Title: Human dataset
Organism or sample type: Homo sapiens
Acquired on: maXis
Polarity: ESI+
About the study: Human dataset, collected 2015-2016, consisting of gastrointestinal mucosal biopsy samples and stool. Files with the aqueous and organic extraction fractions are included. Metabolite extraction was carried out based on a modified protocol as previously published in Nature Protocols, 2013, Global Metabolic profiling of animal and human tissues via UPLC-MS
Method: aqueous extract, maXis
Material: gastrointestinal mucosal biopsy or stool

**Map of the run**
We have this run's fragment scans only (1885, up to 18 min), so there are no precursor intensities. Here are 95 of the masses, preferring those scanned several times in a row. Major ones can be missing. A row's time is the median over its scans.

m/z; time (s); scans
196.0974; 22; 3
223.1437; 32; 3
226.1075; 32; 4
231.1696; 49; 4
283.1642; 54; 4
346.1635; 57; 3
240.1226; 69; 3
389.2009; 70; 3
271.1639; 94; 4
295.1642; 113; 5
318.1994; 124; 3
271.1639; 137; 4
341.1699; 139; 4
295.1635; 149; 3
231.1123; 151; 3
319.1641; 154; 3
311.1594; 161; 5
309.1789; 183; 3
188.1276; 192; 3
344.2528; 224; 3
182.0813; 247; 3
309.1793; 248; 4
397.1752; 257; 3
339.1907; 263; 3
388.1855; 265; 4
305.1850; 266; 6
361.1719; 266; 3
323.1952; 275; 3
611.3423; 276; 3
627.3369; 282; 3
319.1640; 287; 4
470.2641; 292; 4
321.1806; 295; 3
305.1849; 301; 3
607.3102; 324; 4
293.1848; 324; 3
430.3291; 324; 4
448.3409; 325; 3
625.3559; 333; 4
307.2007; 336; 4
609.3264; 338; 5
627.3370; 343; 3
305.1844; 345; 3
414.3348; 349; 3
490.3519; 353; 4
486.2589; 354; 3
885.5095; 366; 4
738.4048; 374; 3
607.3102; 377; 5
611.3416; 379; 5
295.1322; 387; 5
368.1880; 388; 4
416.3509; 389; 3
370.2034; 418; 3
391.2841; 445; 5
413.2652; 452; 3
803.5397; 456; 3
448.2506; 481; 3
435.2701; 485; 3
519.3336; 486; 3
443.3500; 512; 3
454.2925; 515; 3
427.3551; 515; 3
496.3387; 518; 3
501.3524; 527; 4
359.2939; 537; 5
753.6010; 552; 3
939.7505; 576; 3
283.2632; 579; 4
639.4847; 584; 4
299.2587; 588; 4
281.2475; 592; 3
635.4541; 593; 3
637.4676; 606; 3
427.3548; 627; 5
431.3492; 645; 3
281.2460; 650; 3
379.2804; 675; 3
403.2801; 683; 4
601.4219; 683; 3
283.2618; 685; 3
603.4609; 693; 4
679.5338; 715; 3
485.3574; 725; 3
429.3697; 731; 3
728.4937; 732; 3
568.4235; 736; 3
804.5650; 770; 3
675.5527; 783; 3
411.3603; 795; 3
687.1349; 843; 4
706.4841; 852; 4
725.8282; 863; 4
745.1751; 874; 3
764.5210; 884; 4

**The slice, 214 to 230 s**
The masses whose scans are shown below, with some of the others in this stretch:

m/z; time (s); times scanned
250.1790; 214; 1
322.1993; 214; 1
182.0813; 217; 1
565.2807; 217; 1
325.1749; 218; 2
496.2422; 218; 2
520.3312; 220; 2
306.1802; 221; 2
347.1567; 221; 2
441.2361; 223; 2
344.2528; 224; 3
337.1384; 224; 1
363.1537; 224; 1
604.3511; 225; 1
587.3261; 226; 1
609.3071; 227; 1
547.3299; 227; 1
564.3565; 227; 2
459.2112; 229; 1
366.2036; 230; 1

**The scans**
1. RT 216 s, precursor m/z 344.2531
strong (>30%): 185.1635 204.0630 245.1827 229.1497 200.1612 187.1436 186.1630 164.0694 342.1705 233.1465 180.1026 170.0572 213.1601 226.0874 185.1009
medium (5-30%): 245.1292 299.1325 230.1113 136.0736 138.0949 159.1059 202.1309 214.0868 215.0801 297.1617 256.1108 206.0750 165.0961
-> Best ion formula, uncertain: C17H34N3O4+. This scan alone may not settle the call. Much of the strong signal is not assigned to this ion.

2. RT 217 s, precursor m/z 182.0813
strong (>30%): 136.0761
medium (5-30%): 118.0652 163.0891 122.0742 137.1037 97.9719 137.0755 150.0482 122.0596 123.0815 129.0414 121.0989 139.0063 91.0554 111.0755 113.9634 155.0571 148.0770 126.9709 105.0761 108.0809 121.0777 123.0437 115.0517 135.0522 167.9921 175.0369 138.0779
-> Best ion formula, uncertain: C9H12NO3+. Much of the strong signal is not assigned to this ion.

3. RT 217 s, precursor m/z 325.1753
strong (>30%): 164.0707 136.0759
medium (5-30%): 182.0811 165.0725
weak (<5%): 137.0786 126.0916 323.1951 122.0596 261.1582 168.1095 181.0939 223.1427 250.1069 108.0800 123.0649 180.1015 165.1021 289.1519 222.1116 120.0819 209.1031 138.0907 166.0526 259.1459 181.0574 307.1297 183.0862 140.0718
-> Best ion formula, uncertain: C16H25N2O5+. This spectrum alone may not be enough to confirm it.
Fragment ions:
m/z 136.0759 C8H10NO+
m/z 164.0707 C9H10NO2+
m/z 182.0811 C9H12NO3+

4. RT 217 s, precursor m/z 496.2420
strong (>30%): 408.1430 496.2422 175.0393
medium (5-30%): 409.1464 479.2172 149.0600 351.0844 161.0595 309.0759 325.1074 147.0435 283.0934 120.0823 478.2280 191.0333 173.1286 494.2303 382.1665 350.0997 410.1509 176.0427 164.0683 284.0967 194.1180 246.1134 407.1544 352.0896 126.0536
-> C27H34N3O6+; most likely C27H33N3O6 as [M+H]+. No structure assigned.
Fragment ions:
m/z 147.0435 C9H7O2+
m/z 149.0600 C9H9O2+
m/z 161.0595 C10H9O2+
m/z 173.1286 C8H17N2O2+
m/z 175.0393 C10H7O3+
m/z 191.0333 C10H7O4+
m/z 194.1180 C11H16NO2+
m/z 246.1134 C14H16NO3+
m/z 283.0934 C12H15N2O6+
m/z 309.0759 C18H13O5+
m/z 325.1074 C19H17O5+
m/z 382.1665 C22H24NO5+
m/z 408.1430 C23H22NO6+ (C4H12N2 lost)
m/z 479.2172 C27H31N2O6+ (NH3 lost)
m/z 496.2422 C27H34N3O6+ precursor
Possible structures for C27H33N3O6 [M+H]+ (probability):
COc1ccc2cc1Oc1cc(cc(OC)c1O)C=CC(=O)NCCCCNCCCNC(=O)C=C2 0.07
COc1cc2cc(OC)c1C=CC(=O)NCCCCNCCCNC(=O)C=Cc1ccc(O)c(c1)O2 0.04
COc1cc2ccc1Oc1cc(cc(OC)c1O)C=CC(=O)NCCCCNCCCNC(=O)C=C2 (in silico) 0.04
none of these 0.85

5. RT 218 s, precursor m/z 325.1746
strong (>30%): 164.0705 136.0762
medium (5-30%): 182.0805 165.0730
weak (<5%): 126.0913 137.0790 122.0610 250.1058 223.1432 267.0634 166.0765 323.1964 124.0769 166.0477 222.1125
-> Best ion formula, uncertain: C16H25N2O5+. This spectrum alone may not be enough to confirm it.
Fragment ions:
m/z 126.0913 C7H12NO+
m/z 136.0762 C8H10NO+
m/z 164.0705 C9H10NO2+
m/z 182.0805 C9H12NO3+

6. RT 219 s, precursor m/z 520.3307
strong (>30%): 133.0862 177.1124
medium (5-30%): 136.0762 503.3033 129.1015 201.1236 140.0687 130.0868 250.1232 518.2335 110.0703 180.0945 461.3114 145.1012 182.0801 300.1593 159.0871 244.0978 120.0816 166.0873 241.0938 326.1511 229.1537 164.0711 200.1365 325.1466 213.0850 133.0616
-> Best ion formula, uncertain: C22H50NO12+. Class: Organooxygen compounds.
Fragment ions:
m/z 133.0862 C6H13O3+
m/z 145.1012 C11H13+
m/z 164.0711 C9H10NO2+
m/z 166.0873 C9H12NO2+
m/z 177.1124 C8H17O4+
m/z 180.0945 C14H12+•
m/z 182.0801 C9H12NO3+
m/z 241.0938 C11H15NO5+•
m/z 244.0978 C14H14NO3+
m/z 250.1232 C17H16NO+
m/z 503.3033 C22H47O12+ (NH3 lost)

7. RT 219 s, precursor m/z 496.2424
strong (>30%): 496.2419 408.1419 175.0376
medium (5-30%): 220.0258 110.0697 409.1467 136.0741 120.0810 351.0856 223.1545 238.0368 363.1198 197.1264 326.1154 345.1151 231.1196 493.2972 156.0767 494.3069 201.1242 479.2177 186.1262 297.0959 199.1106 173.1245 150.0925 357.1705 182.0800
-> C27H34N3O6+; most likely C27H33N3O6 as [M+H]+. No structure assigned. This scan alone may not settle the call.
Fragment ions:
m/z 120.0810 C8H10N+
m/z 156.0767 C6H10N3O2+
m/z 175.0376 C8H5N3O2+•
m/z 201.1242 C9H17N2O3+
m/z 223.1545 C10H23O5+
m/z 297.0959 C12H15N3O6+•
m/z 351.0856 C20H15O6+
m/z 357.1705 C21H25O5+
m/z 363.1198 C20H17N3O4+•
m/z 408.1419 C23H22NO6+ (C4H12N2 lost)
m/z 479.2177 C27H31N2O6+ (NH3 lost)
m/z 496.2419 C27H34N3O6+ precursor
Possible structures for C27H33N3O6 [M+H]+ (probability):
COc1ccc2cc1Oc1cc(cc(OC)c1O)C=CC(=O)NCCCCNCCCNC(=O)C=C2 0.05
COc1cc2cc(OC)c1C=CC(=O)NCCCCNCCCNC(=O)C=Cc1ccc(O)c(c1)O2 0.03
COc1cc2ccc1Oc1cc(cc(OC)c1O)C=CC(=O)NCCCCNCCCNC(=O)C=C2 (in silico) 0.03
none of these 0.89

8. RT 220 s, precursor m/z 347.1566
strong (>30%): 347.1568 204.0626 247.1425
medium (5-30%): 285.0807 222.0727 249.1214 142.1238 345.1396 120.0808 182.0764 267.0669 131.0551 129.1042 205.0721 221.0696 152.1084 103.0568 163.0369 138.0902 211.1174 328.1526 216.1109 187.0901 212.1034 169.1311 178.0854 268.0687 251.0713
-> Low-mass fragments fit 120.0808 C8H10N+. Commonly read as 120.0808 (phenylalanine immonium), though other structures fit.

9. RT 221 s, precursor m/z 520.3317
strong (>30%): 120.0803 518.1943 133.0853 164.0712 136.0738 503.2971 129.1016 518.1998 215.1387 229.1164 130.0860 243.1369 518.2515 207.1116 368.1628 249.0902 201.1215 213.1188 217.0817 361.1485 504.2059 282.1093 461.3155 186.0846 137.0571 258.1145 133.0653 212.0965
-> Best ion formula, uncertain: C22H50NO12+. This scan alone may not settle the call. Much of the strong signal is not assigned to this ion.

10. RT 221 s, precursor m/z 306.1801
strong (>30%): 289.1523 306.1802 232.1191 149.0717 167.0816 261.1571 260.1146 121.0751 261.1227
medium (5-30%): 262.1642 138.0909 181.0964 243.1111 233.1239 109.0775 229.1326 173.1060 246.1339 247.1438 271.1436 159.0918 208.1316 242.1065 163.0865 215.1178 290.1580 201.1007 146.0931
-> C16H24N3O3+; most likely C16H23N3O3 as [M+H]+. No structure assigned.
Fragment ions:
m/z 121.0751 C7H9N2+
m/z 138.0909 C8H12NO+
m/z 146.0931 C5H12N3O2+
m/z 149.0717 C8H9N2O+
m/z 159.0918 C10H11N2+
m/z 163.0865 C9H11N2O+
m/z 167.0816 C8H11N2O2+
m/z 181.0964 C9H13N2O2+
m/z 215.1178 C13H15N2O+ (C3H9NO2 lost)
m/z 229.1326 C14H17N2O+ (C2H7NO2 lost)
m/z 232.1191 C13H16N2O2+•
m/z 242.1065 C14H14N2O2+•
m/z 247.1438 C14H19N2O2+ (C2H5NO lost)
m/z 260.1146 C14H16N2O3+•
m/z 261.1227 C14H17N2O3+ (C2H7N lost)
m/z 271.1436 C16H19N2O2+ (H2O + NH3 lost)
m/z 306.1802 C16H24N3O3+ precursor

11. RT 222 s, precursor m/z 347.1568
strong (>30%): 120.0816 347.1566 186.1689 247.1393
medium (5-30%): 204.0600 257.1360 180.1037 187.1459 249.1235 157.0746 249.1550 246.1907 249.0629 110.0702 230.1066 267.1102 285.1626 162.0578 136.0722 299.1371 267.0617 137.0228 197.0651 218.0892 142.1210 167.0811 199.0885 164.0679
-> Low-mass fragments fit 120.0816 C8H10N+. Commonly read as 120.0816 (phenylalanine immonium), though other structures fit.

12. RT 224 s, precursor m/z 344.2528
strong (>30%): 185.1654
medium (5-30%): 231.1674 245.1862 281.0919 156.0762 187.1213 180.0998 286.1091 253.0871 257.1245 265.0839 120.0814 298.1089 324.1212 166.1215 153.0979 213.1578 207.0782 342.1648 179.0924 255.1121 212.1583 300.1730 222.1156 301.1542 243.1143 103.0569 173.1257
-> Best ion formula, uncertain: C17H34N3O4+. This scan alone may not settle the call. Much of the strong signal is not assigned to this ion.

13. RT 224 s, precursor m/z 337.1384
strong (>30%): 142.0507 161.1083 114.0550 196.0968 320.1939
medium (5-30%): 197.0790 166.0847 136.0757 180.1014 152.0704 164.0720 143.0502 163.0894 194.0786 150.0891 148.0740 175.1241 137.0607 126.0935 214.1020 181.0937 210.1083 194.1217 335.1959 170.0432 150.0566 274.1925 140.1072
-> Losses from the precursor: C6H8O6 to 161.1083. Low-mass fragments fit 142.0507 C6H8NO3+, 137.0607 C8H9O2+, 114.0550 C5H8NO2+.

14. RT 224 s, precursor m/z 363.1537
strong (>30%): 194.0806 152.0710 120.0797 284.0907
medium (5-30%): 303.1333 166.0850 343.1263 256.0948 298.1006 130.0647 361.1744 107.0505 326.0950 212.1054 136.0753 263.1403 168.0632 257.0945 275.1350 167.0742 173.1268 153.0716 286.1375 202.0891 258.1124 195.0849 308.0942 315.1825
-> C18H23N2O6+; most likely C18H22N2O6 as [M+H]+. No structure assigned.
Fragment ions:
m/z 120.0797 C8H10N+
m/z 130.0647 C9H8N+
m/z 136.0753 C8H10NO+
m/z 152.0710 C8H10NO2+
m/z 194.0806 C10H12NO3+
m/z 212.1054 C11H16O4+•
m/z 256.0948 C12H16O6+•
m/z 258.1124 C15H16NO3+
m/z 263.1403 C14H19N2O3+
m/z 284.0907 C16H14NO4+
m/z 303.1333 C16H19N2O4+ (C2H4O2 lost)

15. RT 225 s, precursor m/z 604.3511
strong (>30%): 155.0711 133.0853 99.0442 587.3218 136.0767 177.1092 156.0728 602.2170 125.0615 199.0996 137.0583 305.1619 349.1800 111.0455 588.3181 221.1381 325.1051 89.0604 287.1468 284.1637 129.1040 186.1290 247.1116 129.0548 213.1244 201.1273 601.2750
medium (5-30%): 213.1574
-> Best ion formula, uncertain: C26H54NO14+. This scan alone may not settle the call.

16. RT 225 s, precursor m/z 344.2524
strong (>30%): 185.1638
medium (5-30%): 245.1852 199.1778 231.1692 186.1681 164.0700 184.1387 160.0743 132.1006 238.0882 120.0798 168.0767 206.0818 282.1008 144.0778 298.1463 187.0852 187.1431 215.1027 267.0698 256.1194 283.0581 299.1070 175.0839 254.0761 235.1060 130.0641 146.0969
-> C17H34N3O4+; most likely C17H33N3O4 as [M+H]+. No structure assigned.
Fragment ions:
m/z 120.0798 C8H10N+
m/z 130.0641 C9H8N+
m/z 146.0969 C10H12N+
m/z 164.0700 C9H10NO2+
m/z 168.0767 C7H10N3O2+
m/z 185.1638 C10H21N2O+
m/z 187.1431 C9H19N2O2+
m/z 215.1027 C9H15N2O4+
m/z 231.1692 C11H23N2O3+
m/z 245.1852 C12H25N2O3+ (C5H9NO lost)

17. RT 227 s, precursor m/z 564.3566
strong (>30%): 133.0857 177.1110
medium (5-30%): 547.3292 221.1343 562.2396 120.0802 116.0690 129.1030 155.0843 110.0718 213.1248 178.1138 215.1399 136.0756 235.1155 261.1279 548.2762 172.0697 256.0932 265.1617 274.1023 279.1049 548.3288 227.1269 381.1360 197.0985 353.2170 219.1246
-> [M+NH4]+ of C24H50O13, probably dodecaethylene glycol, OCCOCCOCCOCCOCCOCCOCCOCCOCCOCCOCCOCCO.
Fragment ions:
m/z 133.0857 C6H13O3+ from *CCOCCOCCO
m/z 177.1110 C8H17O4+ from *CCOCCOCCOCCO
m/z 227.1269 C12H19O4+
m/z 261.1279 C19H17O+
m/z 547.3292 C24H51O13+ (NH3 lost)
m/z 548.3288 C23H50NO13+ (CH4 lost)
Possible structures for C24H50O13 [M+NH4]+ (probability):
dodecaethylene glycol, OCCOCCOCCOCCOCCOCCOCCOCCOCCOCCOCCOCCO 0.76
none of these 0.24

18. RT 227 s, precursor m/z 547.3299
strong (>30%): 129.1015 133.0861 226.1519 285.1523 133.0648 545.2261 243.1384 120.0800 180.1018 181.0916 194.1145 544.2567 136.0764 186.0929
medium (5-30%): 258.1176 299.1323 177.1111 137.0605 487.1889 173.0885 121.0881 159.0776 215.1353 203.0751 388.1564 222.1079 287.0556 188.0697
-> Appears at about the same time as scan 17, and together they fit one molecule, C24H50O13, as [M+NH4]+ there and [M+H]+ here. Going by this scan only: Low-mass fragments fit 136.0764 C8H10NO+, 120.0800 C8H10N+. Commonly read as 136.0764 (tyrosine immonium), 120.0800 (phenylalanine immonium), though other structures fit.

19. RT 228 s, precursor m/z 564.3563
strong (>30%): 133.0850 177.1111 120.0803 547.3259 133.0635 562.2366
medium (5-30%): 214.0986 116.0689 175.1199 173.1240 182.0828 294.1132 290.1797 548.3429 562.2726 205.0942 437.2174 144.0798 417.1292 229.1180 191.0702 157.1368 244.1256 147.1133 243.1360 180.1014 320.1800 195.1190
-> Best ion formula, uncertain: C24H54NO13+.

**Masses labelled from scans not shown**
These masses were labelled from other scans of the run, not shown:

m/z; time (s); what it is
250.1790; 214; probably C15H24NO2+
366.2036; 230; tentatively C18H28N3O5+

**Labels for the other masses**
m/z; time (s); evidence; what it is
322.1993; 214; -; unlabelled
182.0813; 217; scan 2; tentatively C9H12NO3+ (the spectrum may be mixed)
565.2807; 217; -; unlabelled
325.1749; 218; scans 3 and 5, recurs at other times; tentatively C16H25N2O5+ (perhaps background, or a peak's tail)
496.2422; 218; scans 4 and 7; probably C27H33N3O6 [M+H]+
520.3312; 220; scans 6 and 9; tentatively C22H50NO12+, in a PEG-type series, so probably a contaminant
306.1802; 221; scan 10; probably C16H23N3O3 [M+H]+
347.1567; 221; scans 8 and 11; unlabelled
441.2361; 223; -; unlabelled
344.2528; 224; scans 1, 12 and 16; probably C17H33N3O4 [M+H]+
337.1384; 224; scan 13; unlabelled
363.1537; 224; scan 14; probably C18H22N2O6 [M+H]+
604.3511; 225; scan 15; tentatively C26H54NO14+, in a PEG-type series, so probably a contaminant
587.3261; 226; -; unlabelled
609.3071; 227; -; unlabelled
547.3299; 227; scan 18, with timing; probably [M+H]+ of the molecule that gives 564.3565 (likely dodecaethylene glycol), usually a lab contaminant
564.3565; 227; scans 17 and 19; likely dodecaethylene glycol, C24H50O13 [M+NH4]+, usually a lab contaminant
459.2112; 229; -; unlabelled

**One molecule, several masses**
- At 227 s, 2 masses probably come from one molecule, likely dodecaethylene glycol (C24H50O13), usually a lab contaminant: 564.3565 [M+NH4]+ and 547.3299 [M+H]+.